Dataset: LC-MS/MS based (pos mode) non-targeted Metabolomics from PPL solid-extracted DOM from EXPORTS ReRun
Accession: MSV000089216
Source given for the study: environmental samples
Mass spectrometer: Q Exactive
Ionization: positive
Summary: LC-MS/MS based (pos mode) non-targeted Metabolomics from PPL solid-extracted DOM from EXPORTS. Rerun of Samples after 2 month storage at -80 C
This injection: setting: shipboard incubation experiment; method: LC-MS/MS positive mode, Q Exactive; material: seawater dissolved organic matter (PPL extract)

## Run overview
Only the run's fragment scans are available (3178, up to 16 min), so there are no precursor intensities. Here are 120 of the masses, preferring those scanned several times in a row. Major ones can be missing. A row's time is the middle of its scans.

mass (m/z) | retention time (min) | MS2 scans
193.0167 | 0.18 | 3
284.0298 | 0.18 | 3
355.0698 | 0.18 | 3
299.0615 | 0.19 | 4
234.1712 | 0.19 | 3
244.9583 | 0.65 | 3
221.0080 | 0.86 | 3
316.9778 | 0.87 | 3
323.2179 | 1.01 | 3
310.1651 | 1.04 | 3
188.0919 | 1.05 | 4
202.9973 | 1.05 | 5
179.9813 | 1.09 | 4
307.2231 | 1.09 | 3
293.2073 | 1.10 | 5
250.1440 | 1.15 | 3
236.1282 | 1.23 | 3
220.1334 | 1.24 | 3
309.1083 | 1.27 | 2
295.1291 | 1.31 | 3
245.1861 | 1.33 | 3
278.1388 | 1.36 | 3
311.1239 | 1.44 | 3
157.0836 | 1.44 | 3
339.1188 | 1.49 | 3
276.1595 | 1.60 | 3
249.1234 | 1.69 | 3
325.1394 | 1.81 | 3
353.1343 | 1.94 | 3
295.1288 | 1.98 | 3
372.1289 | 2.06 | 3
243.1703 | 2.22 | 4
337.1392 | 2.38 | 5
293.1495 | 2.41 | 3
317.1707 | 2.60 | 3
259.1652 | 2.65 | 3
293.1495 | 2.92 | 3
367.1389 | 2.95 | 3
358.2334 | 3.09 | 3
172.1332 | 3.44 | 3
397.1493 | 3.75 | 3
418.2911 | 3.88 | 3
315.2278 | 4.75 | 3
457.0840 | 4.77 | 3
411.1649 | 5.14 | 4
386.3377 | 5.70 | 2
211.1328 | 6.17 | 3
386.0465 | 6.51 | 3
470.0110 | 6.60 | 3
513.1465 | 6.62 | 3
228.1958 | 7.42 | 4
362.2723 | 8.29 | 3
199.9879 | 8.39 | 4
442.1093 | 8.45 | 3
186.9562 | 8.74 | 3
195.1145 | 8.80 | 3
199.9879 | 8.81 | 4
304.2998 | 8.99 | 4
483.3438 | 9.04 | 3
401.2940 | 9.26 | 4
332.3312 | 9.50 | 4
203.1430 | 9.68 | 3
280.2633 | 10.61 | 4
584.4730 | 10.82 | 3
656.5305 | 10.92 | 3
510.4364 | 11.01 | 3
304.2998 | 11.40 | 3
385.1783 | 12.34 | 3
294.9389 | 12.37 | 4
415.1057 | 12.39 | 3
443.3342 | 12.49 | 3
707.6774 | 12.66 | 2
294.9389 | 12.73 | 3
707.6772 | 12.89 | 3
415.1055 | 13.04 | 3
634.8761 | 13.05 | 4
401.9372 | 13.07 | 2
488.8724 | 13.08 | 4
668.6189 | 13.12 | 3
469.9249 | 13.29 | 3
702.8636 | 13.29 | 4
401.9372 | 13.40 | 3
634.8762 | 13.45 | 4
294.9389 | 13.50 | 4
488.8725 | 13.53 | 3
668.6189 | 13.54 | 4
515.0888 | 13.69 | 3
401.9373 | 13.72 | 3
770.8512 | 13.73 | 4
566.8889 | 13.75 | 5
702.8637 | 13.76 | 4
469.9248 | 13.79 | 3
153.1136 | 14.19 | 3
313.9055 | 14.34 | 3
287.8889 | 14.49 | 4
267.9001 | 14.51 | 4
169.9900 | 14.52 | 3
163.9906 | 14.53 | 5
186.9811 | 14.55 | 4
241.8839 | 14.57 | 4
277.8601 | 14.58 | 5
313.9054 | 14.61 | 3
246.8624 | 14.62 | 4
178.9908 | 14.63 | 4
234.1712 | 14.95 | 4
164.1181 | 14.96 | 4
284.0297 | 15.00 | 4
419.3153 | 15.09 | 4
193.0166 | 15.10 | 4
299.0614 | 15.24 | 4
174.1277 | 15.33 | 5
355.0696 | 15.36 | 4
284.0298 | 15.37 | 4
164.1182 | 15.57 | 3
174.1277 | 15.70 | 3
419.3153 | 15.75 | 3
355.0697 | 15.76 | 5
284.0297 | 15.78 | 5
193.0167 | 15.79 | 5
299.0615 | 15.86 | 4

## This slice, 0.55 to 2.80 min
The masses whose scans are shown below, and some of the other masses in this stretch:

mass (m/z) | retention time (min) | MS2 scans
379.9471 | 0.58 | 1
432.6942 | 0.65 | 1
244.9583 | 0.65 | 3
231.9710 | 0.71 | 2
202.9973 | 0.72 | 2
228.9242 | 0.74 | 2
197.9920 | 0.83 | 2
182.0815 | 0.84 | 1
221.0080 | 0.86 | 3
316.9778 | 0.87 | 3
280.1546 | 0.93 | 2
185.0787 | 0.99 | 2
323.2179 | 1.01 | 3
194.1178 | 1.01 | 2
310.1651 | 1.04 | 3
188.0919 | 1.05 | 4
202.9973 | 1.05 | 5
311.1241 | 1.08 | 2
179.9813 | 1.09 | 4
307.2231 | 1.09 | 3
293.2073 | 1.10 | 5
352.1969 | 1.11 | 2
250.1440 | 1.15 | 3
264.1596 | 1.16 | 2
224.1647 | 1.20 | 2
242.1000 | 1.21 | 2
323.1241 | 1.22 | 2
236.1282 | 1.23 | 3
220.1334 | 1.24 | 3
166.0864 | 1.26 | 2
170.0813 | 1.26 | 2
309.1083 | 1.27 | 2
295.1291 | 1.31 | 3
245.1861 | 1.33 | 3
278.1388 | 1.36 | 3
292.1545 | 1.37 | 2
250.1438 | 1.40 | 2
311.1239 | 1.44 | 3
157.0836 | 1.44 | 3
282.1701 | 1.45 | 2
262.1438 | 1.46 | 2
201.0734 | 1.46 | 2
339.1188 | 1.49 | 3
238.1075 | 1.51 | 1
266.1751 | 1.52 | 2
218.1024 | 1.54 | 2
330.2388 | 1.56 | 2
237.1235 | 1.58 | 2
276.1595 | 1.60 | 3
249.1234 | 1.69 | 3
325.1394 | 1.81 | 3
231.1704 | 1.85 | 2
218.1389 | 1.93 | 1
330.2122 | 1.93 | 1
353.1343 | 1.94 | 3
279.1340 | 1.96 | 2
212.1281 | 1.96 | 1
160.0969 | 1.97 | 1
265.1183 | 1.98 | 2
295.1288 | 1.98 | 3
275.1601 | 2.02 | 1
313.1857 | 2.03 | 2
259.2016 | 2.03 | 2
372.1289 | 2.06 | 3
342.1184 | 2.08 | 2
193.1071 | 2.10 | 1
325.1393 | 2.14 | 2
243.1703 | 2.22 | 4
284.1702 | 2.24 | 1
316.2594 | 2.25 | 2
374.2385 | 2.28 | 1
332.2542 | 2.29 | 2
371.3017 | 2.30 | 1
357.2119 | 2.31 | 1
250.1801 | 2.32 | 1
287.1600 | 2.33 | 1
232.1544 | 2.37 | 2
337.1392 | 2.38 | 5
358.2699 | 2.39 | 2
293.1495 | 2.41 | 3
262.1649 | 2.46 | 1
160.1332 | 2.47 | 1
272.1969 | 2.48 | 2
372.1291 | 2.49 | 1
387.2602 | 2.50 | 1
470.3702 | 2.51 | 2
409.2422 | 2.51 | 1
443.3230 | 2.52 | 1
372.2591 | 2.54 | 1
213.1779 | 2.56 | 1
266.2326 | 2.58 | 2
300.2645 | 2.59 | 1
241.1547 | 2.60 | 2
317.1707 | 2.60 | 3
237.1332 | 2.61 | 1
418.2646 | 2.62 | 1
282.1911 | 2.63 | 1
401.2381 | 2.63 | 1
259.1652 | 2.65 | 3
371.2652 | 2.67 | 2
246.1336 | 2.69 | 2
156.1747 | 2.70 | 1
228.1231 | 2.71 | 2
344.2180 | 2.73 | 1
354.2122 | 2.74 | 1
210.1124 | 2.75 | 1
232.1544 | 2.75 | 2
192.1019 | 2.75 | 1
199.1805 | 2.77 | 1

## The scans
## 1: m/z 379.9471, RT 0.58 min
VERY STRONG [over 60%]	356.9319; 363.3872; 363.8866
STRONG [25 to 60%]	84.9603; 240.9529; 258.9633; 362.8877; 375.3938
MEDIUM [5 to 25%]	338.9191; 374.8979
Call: Likely inorganic or metal-containing ion. Estimated probability 0.65.

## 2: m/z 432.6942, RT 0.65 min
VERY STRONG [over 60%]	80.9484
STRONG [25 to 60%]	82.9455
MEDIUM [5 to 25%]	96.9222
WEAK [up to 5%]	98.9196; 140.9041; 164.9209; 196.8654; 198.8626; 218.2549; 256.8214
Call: Likely inorganic or metal-containing ion. Estimated probability 0.80.

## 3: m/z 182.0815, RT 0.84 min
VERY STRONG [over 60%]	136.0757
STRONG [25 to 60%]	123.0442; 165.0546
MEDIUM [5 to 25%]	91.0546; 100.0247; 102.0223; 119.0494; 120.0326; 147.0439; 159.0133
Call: Likely Tyrosine, NC(Cc1ccc(O)cc1)C(=O)O (C9H11NO3, [M+H]+). Estimated probability 0.77.
Peak formulas, by exact mass: 165.0546 C9H9O3+ loss of NH3 | 147.0439 C9H7O2+ loss of H2O + NH3 | 136.0757 C8H10NO+ tyrosine immonium | 123.0442 C7H7O2+ loss of C2H5NO | 119.0494 C8H7O+ loss of CH5NO2 | 91.0546 C7H7+ benzyl/tropylium
Candidates for C9H11NO3 [M+H]+, with the chance of each: 77% Tyrosine, NC(Cc1ccc(O)cc1)C(=O)O | 23% none of these

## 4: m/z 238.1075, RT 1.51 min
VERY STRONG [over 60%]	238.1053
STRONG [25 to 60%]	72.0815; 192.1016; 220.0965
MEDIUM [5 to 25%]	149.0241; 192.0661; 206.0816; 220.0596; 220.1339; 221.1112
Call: C12H16NO4+; most likely C12H15NO4 as [M+H]+. No structure assigned. Estimated probability 0.83.
Peak formulas, by exact mass: 238.1053 precursor | 220.0965 C12H14NO3+ loss of H2O | 206.0816 C11H12NO3+ loss of CH4O | 192.1016 C11H14NO2+ loss of CH2O2 | 192.0661 C10H10NO3+ loss of C2H6O | 149.0241 C8H5O3+ loss of C4H11NO | 72.0815 C4H10N+

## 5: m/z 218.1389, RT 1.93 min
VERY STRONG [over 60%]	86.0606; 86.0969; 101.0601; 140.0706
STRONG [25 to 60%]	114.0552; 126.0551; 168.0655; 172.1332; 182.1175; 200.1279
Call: Ion formula C10H20NO4+; adduct and structure open. Estimated probability 1.00.
Peak formulas, by exact mass: 200.1279 C10H18NO3+ loss of H2O | 182.1175 C10H16NO2+ loss of 2 H2O | 172.1332 C9H18NO2+ loss of CH2O2 | 140.0706 C7H10NO2+ | 114.0552 C5H8NO2+ | 101.0601 C5H9O2+ | 86.0969 C5H12N+ | 86.0606 C4H8NO+

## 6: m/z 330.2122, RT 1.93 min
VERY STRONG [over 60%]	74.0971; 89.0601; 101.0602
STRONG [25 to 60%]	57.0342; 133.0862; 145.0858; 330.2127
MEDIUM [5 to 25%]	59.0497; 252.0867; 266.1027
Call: Ion formula C13H32NO8+; adduct and structure open. Estimated probability 1.00.
Peak formulas, by exact mass: 330.2127 precursor | 145.0858 C7H13O3+ | 133.0862 C6H13O3+ | 101.0602 C5H9O2+ | 89.0601 C4H9O2+ | 59.0497 C3H7O+ | 57.0342 C3H5O+

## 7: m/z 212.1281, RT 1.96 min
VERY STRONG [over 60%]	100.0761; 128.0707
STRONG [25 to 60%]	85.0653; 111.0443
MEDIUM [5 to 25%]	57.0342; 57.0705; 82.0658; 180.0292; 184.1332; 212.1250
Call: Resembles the [M+H-H2O]+ spectrum of Alaremycin 2 (CC(=O)NC(C)C(=O)CCC(=O)O, m/z 170.0812); the precursor differs by +C3H6. Ion formula C11H18NO3+. The link is tentative.
Peak formulas, by exact mass: 184.1332 C10H18NO2+ loss of CO | 128.0707 C6H10NO2+ loss of C5H8O | 111.0443 C6H7O2+ | 100.0761 C5H10NO+ | 85.0653 C5H9O+ | 82.0658 C5H8N+ | 57.0705 C4H9+

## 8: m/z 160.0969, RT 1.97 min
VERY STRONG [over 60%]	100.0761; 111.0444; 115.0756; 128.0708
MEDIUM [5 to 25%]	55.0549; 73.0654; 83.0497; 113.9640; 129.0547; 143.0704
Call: C7H14NO3+; most likely C7H13NO3 as [M+H]+. No structure assigned. Estimated probability 0.95.
Peak formulas, by exact mass: 143.0704 C7H11O3+ loss of NH3 | 129.0547 C6H9O3+ loss of CH5N | 128.0708 C6H10NO2+ loss of CH4O | 115.0756 C6H11O2+ loss of CH3NO | 111.0444 C6H7O2+ | 100.0761 C5H10NO+ loss of C2H4O2 | 83.0497 C5H7O+ loss of C2H7NO2 | 73.0654 C4H9O+ loss of C3H5NO2 | 55.0549 C4H7+

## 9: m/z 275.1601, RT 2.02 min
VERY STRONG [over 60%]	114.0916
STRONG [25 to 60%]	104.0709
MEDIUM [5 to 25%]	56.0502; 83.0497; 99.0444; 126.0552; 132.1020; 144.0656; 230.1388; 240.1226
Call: C12H23N2O5+; most likely C12H22N2O5 as [M+H]+. No structure assigned. Estimated probability 0.84.
Peak formulas, by exact mass: 230.1388 C11H20NO4+ loss of CH3NO | 144.0656 C6H10NO3+ | 132.1020 C6H14NO2+ | 126.0552 C6H8NO2+ | 114.0916 C6H12NO+ | 104.0709 C4H10NO2+ | 99.0444 C5H7O2+ | 83.0497 C5H7O+ | 56.0502 C3H6N+

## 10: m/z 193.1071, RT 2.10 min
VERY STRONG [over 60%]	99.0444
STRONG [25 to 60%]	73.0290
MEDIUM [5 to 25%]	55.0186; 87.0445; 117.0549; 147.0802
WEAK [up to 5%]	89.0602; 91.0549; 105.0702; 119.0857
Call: C8H17O5+; most likely C8H16O5 as [M+H]+. No structure assigned. Estimated probability 0.98.
Peak formulas, by exact mass: 117.0549 C5H9O3+ loss of C3H8O2 | 99.0444 C5H7O2+ | 89.0602 C4H9O2+ | 87.0445 C4H7O2+ | 73.0290 C3H5O2+ | 55.0186 C3H3O+

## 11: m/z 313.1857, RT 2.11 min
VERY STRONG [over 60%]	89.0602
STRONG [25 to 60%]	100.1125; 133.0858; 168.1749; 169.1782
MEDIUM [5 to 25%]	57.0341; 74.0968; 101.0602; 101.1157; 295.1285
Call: C13H29O8+; most likely C13H28O8 as [M+H]+. No structure assigned. Estimated probability 0.83.
Peak formulas, by exact mass: 133.0858 C6H13O3+ | 101.0602 C5H9O2+ | 89.0602 C4H9O2+ | 57.0341 C3H5O+

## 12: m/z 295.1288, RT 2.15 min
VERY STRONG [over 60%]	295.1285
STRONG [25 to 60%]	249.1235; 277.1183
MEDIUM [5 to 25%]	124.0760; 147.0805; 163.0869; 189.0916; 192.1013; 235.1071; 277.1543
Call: Ion formula C14H19N2O5+; adduct and structure open. Estimated probability 0.98.
Peak formulas, by exact mass: 295.1285 precursor | 277.1183 C14H17N2O4+ loss of H2O | 249.1235 C13H17N2O3+ loss of CH2O2 | 189.0916 C12H13O2+ | 163.0869 C9H11N2O+ | 147.0805 C10H11O+ | 124.0760 C7H10NO+

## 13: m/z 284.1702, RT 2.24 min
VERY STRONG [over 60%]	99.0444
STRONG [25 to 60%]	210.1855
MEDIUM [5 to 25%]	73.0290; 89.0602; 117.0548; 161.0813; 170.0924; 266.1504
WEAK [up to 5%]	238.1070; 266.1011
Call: Ion formula C11H26NO7+; adduct and structure open. This ion alone may not settle the call. Estimated probability 0.98.
Peak formulas, by exact mass: 117.0548 C5H9O3+ | 99.0444 C5H7O2+ | 89.0602 C4H9O2+ | 73.0290 C3H5O2+

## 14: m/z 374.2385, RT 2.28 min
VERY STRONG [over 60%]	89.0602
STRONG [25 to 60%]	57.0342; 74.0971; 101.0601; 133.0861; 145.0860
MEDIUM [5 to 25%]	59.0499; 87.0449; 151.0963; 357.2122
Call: Ion formula C15H36NO9+; adduct and structure open. Estimated probability 1.00.
Peak formulas, by exact mass: 357.2122 C15H33O9+ loss of NH3 | 151.0963 C6H15O4+ | 145.0860 C7H13O3+ | 133.0861 C6H13O3+ | 101.0601 C5H9O2+ | 89.0602 C4H9O2+ | 87.0449 C4H7O2+ | 59.0499 C3H7O+ | 57.0342 C3H5O+

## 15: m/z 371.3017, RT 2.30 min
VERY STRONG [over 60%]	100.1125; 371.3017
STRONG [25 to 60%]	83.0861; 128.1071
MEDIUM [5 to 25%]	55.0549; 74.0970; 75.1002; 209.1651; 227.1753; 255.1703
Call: C19H39N4O3+; most likely C19H38N4O3 as [M+H]+. No structure assigned. Estimated probability 0.94.
Peak formulas, by exact mass: 371.3017 precursor | 255.1703 C13H23N2O3+ | 227.1753 C12H23N2O2+ | 209.1651 C12H21N2O+ | 128.1071 C7H14NO+ | 100.1125 C6H14N+ | 83.0861 C6H11+ | 74.0970 C4H12N+ | 55.0549 C4H7+
Candidates for C19H38N4O3 [M+H]+, with the chance of each: 17% NCCCCCCNC(=O)CCCCC(=O)NCCCCCCNC=O (in silico) | 83% none of these

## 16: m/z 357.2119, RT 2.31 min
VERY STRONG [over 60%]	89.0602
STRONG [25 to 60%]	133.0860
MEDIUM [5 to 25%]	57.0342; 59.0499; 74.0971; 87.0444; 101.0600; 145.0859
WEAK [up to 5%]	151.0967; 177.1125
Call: C15H33O9+; most likely C15H32O9 as [M+H]+. No structure assigned. Estimated probability 0.98.
Peak formulas, by exact mass: 145.0859 C7H13O3+ | 133.0860 C6H13O3+ | 101.0600 C5H9O2+ | 89.0602 C4H9O2+ | 87.0444 C4H7O2+ | 59.0499 C3H7O+ | 57.0342 C3H5O+
Candidates for C15H32O9 [M+H]+, with the chance of each: 16% 1,3-bis[2-[2-(2-hydroxyethoxy)ethoxy]ethoxy]propan-2-ol, OCCOCCOCCOCC(O)COCCOCCOCCO | 84% none of these

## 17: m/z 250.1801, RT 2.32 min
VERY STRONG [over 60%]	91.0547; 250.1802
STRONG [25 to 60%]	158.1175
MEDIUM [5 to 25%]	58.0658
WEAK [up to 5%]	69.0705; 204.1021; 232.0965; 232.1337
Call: C15H24NO2+; most likely C15H24NO2 as [M]+. No structure assigned. Estimated probability 0.91.
Peak formulas, by exact mass: 250.1802 precursor | 158.1175 C8H16NO2+ loss of C7H8 | 91.0547 C7H7+ | 58.0658 C3H8N+
Candidates, with the chance of each: 21% C[N+](C)(CCCCCC(=O)O)Cc1ccccc1 as [M]+ (in silico) | 3% 8-(benzylamino)octanoic acid, O=C(O)CCCCCCCNCc1ccccc1 as [M+H]+ | 76% none of these

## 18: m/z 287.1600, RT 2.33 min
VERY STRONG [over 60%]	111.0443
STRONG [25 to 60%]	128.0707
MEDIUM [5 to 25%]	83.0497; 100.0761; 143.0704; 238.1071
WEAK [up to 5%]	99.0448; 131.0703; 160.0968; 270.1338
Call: Ion formula probably C13H23N2O5+. Estimated probability 0.85.
Peak formulas, by exact mass: 238.1071 C12H16NO4+ | 143.0704 C7H11O3+ | 128.0707 C6H10NO2+ | 111.0443 C6H7O2+ | 100.0761 C5H10NO+ | 99.0448 C5H7O2+ | 83.0497 C5H7O+

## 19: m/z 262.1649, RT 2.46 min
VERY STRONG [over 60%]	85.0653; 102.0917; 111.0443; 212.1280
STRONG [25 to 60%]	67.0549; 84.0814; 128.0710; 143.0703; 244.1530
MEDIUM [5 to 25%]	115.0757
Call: C12H24NO5+; most likely C12H23NO5 as [M+H]+. No structure assigned. Estimated probability 0.92.
Peak formulas, by exact mass: 212.1280 C11H18NO3+ | 143.0703 C7H11O3+ | 128.0710 C6H10NO2+ | 115.0757 C6H11O2+ | 111.0443 C6H7O2+ | 102.0917 C5H12NO+ | 85.0653 C5H9O+ | 84.0814 C5H10N+ | 67.0549 C5H7+

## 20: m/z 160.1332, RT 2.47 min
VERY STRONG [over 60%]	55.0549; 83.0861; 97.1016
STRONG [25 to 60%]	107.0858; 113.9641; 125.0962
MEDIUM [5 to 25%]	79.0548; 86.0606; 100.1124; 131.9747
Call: Ion formula C8H18NO2+; adduct and structure open. Estimated probability 1.00.
Peak formulas, by exact mass: 125.0962 C8H13O+ loss of H2O + NH3 | 107.0858 C8H11+ loss of 2 H2O + NH3 | 100.1124 C6H14N+ loss of C2H4O2 | 97.1016 C7H13+ loss of CH5NO2 | 86.0606 C4H8NO+ loss of C4H10O | 83.0861 C6H11+ loss of C2H7NO2 | 79.0548 C6H7+ | 55.0549 C4H7+

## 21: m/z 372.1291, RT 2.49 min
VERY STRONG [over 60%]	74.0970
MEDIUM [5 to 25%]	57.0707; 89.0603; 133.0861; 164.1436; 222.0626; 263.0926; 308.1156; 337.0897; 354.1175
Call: Ion formula C16H22NO9+; adduct and structure open. Estimated probability 0.93.
Peak formulas, by exact mass: 263.0926 C14H15O5+ | 164.1436 C11H18N+ | 133.0861 C6H13O3+ | 89.0603 C4H9O2+ | 74.0970 C4H12N+ | 57.0707 C4H9+

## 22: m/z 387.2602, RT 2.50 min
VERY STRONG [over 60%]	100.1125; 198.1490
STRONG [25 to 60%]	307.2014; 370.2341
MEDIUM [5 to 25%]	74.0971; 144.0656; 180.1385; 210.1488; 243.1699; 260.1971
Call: C18H35N4O5+; most likely C18H34N4O5 as [M+H]+. No structure assigned. Estimated probability 0.88.
Peak formulas, by exact mass: 370.2341 C18H32N3O5+ loss of NH3 | 260.1971 C12H26N3O3+ | 210.1488 C12H20NO2+ | 198.1490 C11H20NO2+ | 180.1385 C11H18NO+ | 144.0656 C6H10NO3+ | 100.1125 C6H14N+ | 74.0971 C4H12N+

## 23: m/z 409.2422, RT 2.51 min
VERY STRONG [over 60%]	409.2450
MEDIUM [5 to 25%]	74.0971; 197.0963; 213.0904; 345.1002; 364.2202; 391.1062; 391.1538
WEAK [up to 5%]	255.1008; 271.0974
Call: Comes out with scan 22, and the two masses fit one molecule, C18H34N4O5, as [M+H]+ there and [M+Na]+ here. That would make the ion C18H34N4NaO5+.

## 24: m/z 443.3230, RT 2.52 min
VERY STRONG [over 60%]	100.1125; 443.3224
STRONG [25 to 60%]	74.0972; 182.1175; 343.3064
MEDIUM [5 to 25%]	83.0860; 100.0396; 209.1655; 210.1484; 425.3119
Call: C22H43N4O5+; most likely C22H42N4O5 as [M+H]+. No structure assigned. Estimated probability 0.95. Class: Fatty Acyls.
Peak formulas, by exact mass: 443.3224 precursor | 210.1484 C10H18N4O+• | 209.1655 C12H21N2O+ | 182.1175 C10H16NO2+ | 100.1125 C6H14N+ | 100.0396 C4H6NO2+ | 83.0860 C6H11+ | 74.0972 C4H12N+
Candidates for C22H42N4O5 [M+H]+, with the chance of each: 15% NCCCCCCNC(=O)CCCCC(=O)NCCCCCCNC(=O)CCC(=O)O (in silico) | 85% none of these

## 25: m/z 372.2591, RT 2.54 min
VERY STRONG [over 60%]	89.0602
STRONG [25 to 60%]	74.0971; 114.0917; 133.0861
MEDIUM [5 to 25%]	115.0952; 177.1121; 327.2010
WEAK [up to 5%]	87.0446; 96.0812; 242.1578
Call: Ion formula C16H38NO8+; adduct and structure open. Estimated probability 0.99.
Peak formulas, by exact mass: 177.1121 C8H17O4+ | 133.0861 C6H13O3+ | 89.0602 C4H9O2+

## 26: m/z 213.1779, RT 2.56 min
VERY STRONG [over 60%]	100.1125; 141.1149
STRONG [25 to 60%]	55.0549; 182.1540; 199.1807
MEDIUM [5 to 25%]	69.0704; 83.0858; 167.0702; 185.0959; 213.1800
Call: Unassigned.

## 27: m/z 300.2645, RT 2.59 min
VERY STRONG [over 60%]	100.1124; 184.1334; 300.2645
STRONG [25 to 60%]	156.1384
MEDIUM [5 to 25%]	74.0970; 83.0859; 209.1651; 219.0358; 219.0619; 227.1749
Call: C16H34N3O2+; most likely C16H33N3O2 as [M+H]+. No structure assigned. Estimated probability 0.98.
Peak formulas, by exact mass: 300.2645 precursor | 184.1334 C10H18NO2+ | 156.1384 C9H18NO+ | 100.1124 C6H14N+ | 83.0859 C6H11+ | 74.0970 C4H12N+
Candidates for C16H33N3O2 [M+H]+, with the chance of each: 17% CCCCNC(=O)CCCCC(=O)NCCCCCCN (in silico) | 83% none of these

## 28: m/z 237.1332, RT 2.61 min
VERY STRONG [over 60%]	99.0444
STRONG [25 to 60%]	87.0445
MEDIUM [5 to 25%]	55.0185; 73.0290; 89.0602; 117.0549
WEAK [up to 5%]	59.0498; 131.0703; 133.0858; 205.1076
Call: C10H21O6+; most likely C10H20O6 as [M+H]+. No structure assigned. Estimated probability 0.99.
Peak formulas, by exact mass: 117.0549 C5H9O3+ | 99.0444 C5H7O2+ | 89.0602 C4H9O2+ | 87.0445 C4H7O2+ | 73.0290 C3H5O2+ | 55.0185 C3H3O+
Candidates for C10H20O6 [M+H]+, with the chance of each: 7% methyl 3-[2-[2-(2-hydroxyethoxy)ethoxy]ethoxy]propanoate, COC(=O)CCOCCOCCOCCO | 4% COCCOC(=O)CCOCCOCCO (in silico) | 89% none of these

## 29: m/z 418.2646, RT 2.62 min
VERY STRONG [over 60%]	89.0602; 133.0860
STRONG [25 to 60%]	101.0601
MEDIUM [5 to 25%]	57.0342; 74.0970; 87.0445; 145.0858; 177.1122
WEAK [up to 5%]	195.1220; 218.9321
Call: Ion formula C17H40NO10+; adduct and structure open. Estimated probability 0.99.
Peak formulas, by exact mass: 177.1122 C8H17O4+ | 145.0858 C7H13O3+ | 133.0860 C6H13O3+ | 101.0601 C5H9O2+ | 89.0602 C4H9O2+ | 87.0445 C4H7O2+ | 57.0342 C3H5O+

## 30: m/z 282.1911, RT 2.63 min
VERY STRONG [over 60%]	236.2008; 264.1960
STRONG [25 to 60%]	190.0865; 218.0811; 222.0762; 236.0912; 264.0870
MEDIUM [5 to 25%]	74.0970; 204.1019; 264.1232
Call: Ion formula probably C12H28NO6+. The call may need more than this one scan.

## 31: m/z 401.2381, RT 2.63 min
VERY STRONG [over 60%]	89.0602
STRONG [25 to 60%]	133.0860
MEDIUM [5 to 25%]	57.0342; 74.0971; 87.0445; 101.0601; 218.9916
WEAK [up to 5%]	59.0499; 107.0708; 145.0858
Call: C17H37O10+; most likely C17H36O10 as [M+H]+. No structure assigned. Estimated probability 0.97.
Peak formulas, by exact mass: 145.0858 C7H13O3+ | 133.0860 C6H13O3+ | 101.0601 C5H9O2+ | 89.0602 C4H9O2+ | 87.0445 C4H7O2+ | 59.0499 C3H7O+ | 57.0342 C3H5O+
Candidates for C17H36O10 [M+H]+, with the chance of each: 8% OCCOCCOCCOCCOCC(O)COCCOCCOCCO (in silico) | 3% OCCOCCOCCOCCOCC(CO)OCCOCCOCCO (in silico) | 89% none of these

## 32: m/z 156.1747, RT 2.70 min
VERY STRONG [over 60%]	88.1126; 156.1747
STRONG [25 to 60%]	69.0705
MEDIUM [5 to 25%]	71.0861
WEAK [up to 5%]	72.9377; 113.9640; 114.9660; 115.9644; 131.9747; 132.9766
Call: Ion formula C10H22N+; adduct and structure open. Estimated probability 1.00.
Peak formulas, by exact mass: 156.1747 precursor | 88.1126 C5H14N+ loss of C5H8 | 71.0861 C5H11+ loss of C5H11N | 69.0705 C5H9+ loss of C5H13N

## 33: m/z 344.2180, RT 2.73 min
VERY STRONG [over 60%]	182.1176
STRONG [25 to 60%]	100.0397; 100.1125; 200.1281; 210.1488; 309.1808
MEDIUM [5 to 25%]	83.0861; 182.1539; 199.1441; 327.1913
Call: C16H30N3O5+; most likely C16H29N3O5 as [M+H]+. No structure assigned. Estimated probability 0.95.
Peak formulas, by exact mass: 309.1808 C16H25N2O4+ loss of H2O + NH3 | 210.1488 C12H20NO2+ | 200.1281 C10H18NO3+ | 199.1441 C10H19N2O2+ | 182.1539 C11H20NO+ | 182.1176 C10H16NO2+ | 100.1125 C6H14N+ | 100.0397 C4H6NO2+ | 83.0861 C6H11+

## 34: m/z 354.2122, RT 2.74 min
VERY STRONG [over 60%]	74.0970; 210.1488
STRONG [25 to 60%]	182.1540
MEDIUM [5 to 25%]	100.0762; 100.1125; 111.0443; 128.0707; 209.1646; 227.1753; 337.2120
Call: Ion formula probably C15H32NO8+. Estimated probability 0.56.
Peak formulas, by exact mass: 210.1488 C12H20NO2+ | 182.1540 C11H20NO+ | 128.0707 C6H10NO2+ | 111.0443 C6H7O2+ | 100.1125 C6H14N+ | 100.0762 C5H10NO+ | 74.0970 C4H12N+

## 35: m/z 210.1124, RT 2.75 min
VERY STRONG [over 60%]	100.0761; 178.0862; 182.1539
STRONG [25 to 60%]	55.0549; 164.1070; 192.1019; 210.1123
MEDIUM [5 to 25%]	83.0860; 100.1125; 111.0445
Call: Ion formula C11H16NO3+; adduct and structure open. Estimated probability 1.00.
Peak formulas, by exact mass: 210.1123 precursor | 192.1019 C11H14NO2+ loss of H2O | 178.0862 C10H12NO2+ loss of CH4O | 164.1070 C10H14NO+ loss of CH2O2 | 111.0445 C6H7O2+ loss of C5H9NO | 100.0761 C5H10NO+ | 83.0860 C6H11+ | 55.0549 C4H7+

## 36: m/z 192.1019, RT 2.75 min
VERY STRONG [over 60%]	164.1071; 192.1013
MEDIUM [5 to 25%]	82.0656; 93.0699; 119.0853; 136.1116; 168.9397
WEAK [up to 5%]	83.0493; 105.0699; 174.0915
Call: Ion formula C11H14NO2+; adduct and structure open. Estimated probability 1.00.
Peak formulas, by exact mass: 192.1013 precursor | 164.1071 C10H14NO+ loss of CO | 136.1116 C9H14N+ loss of C2O2 | 119.0853 C9H11+ loss of C2H3NO2 | 93.0699 C7H9+ loss of C4H5NO2 | 83.0493 C5H7O+ | 82.0656 C5H8N+

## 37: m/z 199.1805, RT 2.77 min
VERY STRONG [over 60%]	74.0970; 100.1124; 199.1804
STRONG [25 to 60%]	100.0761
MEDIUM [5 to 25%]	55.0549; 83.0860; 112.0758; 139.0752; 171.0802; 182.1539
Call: C11H23N2O+; most likely C11H22N2O as [M+H]+. No structure assigned. Estimated probability 0.83.
Peak formulas, by exact mass: 199.1804 precursor | 182.1539 C11H20NO+ loss of NH3 | 112.0758 C6H10NO+ loss of C5H13N | 100.1124 C6H14N+ loss of C5H9NO | 100.0761 C5H10NO+ loss of C6H13N | 83.0860 C6H11+ | 74.0970 C4H12N+ | 55.0549 C4H7+
Candidates for C11H22N2O [M+H]+, with the chance of each: 42% N-(6-aminohexyl)cyclobutanecarboxamide, NCCCCCCNC(=O)C1CCC1 | 9% C=CCCC(=O)NCCCCCCN (in silico) | 49% none of these

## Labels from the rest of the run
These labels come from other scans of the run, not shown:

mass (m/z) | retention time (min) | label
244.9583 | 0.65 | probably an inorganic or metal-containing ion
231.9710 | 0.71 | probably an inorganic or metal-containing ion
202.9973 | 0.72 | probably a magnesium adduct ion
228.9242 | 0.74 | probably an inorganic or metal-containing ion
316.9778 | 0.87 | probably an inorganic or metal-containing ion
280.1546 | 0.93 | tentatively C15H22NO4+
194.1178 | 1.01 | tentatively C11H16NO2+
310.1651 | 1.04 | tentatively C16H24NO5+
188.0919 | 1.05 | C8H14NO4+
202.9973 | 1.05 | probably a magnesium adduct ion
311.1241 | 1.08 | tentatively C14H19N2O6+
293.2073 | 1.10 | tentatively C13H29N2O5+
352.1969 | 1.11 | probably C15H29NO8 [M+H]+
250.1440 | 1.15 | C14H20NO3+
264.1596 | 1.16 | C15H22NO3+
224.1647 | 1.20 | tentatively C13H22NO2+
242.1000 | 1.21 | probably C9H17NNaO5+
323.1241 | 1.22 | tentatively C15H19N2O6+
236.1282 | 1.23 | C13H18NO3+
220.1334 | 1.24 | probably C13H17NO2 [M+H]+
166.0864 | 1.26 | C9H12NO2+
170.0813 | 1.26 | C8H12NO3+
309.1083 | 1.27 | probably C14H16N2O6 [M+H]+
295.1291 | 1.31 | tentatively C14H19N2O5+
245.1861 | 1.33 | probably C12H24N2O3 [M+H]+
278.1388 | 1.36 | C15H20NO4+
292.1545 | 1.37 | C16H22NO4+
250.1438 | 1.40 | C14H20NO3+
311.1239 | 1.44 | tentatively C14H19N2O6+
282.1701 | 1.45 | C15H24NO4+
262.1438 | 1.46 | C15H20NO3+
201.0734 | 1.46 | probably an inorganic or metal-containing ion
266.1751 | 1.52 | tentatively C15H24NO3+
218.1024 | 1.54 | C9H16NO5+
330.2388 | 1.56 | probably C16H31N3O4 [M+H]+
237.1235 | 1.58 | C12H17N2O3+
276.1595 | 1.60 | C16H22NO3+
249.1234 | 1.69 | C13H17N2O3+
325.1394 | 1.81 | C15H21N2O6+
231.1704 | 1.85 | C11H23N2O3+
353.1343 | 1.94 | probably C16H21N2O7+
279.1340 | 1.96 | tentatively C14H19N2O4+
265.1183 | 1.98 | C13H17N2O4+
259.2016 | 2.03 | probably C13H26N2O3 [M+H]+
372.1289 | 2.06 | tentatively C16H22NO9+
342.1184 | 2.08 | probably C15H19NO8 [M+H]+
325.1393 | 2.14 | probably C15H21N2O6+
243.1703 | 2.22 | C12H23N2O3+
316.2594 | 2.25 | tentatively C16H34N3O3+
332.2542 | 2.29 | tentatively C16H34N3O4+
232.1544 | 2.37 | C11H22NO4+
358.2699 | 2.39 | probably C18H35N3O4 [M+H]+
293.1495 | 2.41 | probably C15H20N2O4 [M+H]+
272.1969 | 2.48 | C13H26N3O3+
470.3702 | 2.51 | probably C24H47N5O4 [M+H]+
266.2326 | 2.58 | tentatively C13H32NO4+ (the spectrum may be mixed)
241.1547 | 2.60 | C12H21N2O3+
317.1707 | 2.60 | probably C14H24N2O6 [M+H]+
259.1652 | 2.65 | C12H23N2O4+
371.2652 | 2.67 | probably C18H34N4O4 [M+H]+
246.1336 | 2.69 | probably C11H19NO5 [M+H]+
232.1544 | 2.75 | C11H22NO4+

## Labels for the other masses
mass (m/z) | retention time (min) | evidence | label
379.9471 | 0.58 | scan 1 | probably an inorganic or metal-containing ion
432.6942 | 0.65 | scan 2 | probably an inorganic or metal-containing ion
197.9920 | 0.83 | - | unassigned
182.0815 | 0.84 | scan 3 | likely Tyrosine, C9H11NO3 [M+H]+
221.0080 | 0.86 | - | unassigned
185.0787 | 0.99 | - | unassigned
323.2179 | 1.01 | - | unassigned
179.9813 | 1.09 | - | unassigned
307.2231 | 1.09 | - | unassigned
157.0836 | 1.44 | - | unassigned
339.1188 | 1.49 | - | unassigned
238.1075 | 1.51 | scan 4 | probably C12H15NO4 [M+H]+
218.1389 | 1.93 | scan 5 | C10H20NO4+
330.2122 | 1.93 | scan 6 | C13H32NO8+
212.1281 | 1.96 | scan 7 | C11H18NO3+
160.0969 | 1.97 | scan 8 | probably C7H13NO3 [M+H]+
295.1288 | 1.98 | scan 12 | C14H19N2O5+
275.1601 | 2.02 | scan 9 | probably C12H22N2O5 [M+H]+
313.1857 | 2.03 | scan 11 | probably C13H28O8 [M+H]+
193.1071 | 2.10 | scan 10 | probably C8H16O5 [M+H]+
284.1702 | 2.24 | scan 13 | probably C11H26NO7+
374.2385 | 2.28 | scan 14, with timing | probably [M+NH4]+ of the molecule that gives 357.2119 (C15H32O9)
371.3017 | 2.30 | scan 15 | probably C19H38N4O3 [M+H]+
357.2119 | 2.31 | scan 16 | probably C15H32O9 [M+H]+
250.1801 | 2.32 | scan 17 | probably C15H24NO2 [M]+
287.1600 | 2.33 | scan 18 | tentatively C13H23N2O5+
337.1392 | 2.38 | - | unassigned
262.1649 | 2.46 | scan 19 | probably C12H23NO5 [M+H]+
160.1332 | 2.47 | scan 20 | C8H18NO2+
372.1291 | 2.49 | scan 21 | C16H22NO9+
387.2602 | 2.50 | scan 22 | probably C18H34N4O5 [M+H]+
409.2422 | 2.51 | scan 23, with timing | probably [M+Na]+ of the molecule that gives 387.2602 (C18H34N4O5)
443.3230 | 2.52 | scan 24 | probably C22H42N4O5 [M+H]+
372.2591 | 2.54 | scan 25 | C16H38NO8+
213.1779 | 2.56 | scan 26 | unassigned
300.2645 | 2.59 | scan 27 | probably C16H33N3O2 [M+H]+
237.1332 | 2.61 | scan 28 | probably C10H20O6 [M+H]+
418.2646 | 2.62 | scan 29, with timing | probably [M+NH4]+ of the molecule that gives 401.2381 (C17H36O10)
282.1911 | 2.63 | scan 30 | tentatively C12H28NO6+
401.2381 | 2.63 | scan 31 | probably C17H36O10 [M+H]+
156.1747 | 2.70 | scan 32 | C10H22N+
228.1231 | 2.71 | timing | probably [M+H-H2O]+ of the molecule that gives 246.1336 (C11H19NO5)
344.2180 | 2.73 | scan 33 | probably C16H29N3O5 [M+H]+
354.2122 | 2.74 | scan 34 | tentatively C15H32NO8+
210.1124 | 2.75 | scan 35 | C11H16NO3+
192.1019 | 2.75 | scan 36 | C11H14NO2+
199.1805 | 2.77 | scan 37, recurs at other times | probably C11H22N2O [M+H]+ (perhaps background, or a peak's tail)

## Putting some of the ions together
- At 2.31 min, 2 masses probably come from one molecule, C15H32O9: 357.2119 [M+H]+ and 374.2385 [M+NH4]+.
- At 2.50 min, 2 masses probably come from one molecule, C18H34N4O5: 387.2602 [M+H]+ and 409.2422 [M+Na]+.
- At 2.63 min, 2 masses probably come from one molecule, C17H36O10: 401.2381 [M+H]+ and 418.2646 [M+NH4]+.
- At 2.69 min, 2 masses probably come from one molecule, C11H19NO5: 246.1336 [M+H]+ and 228.1231 [M+H-H2O]+.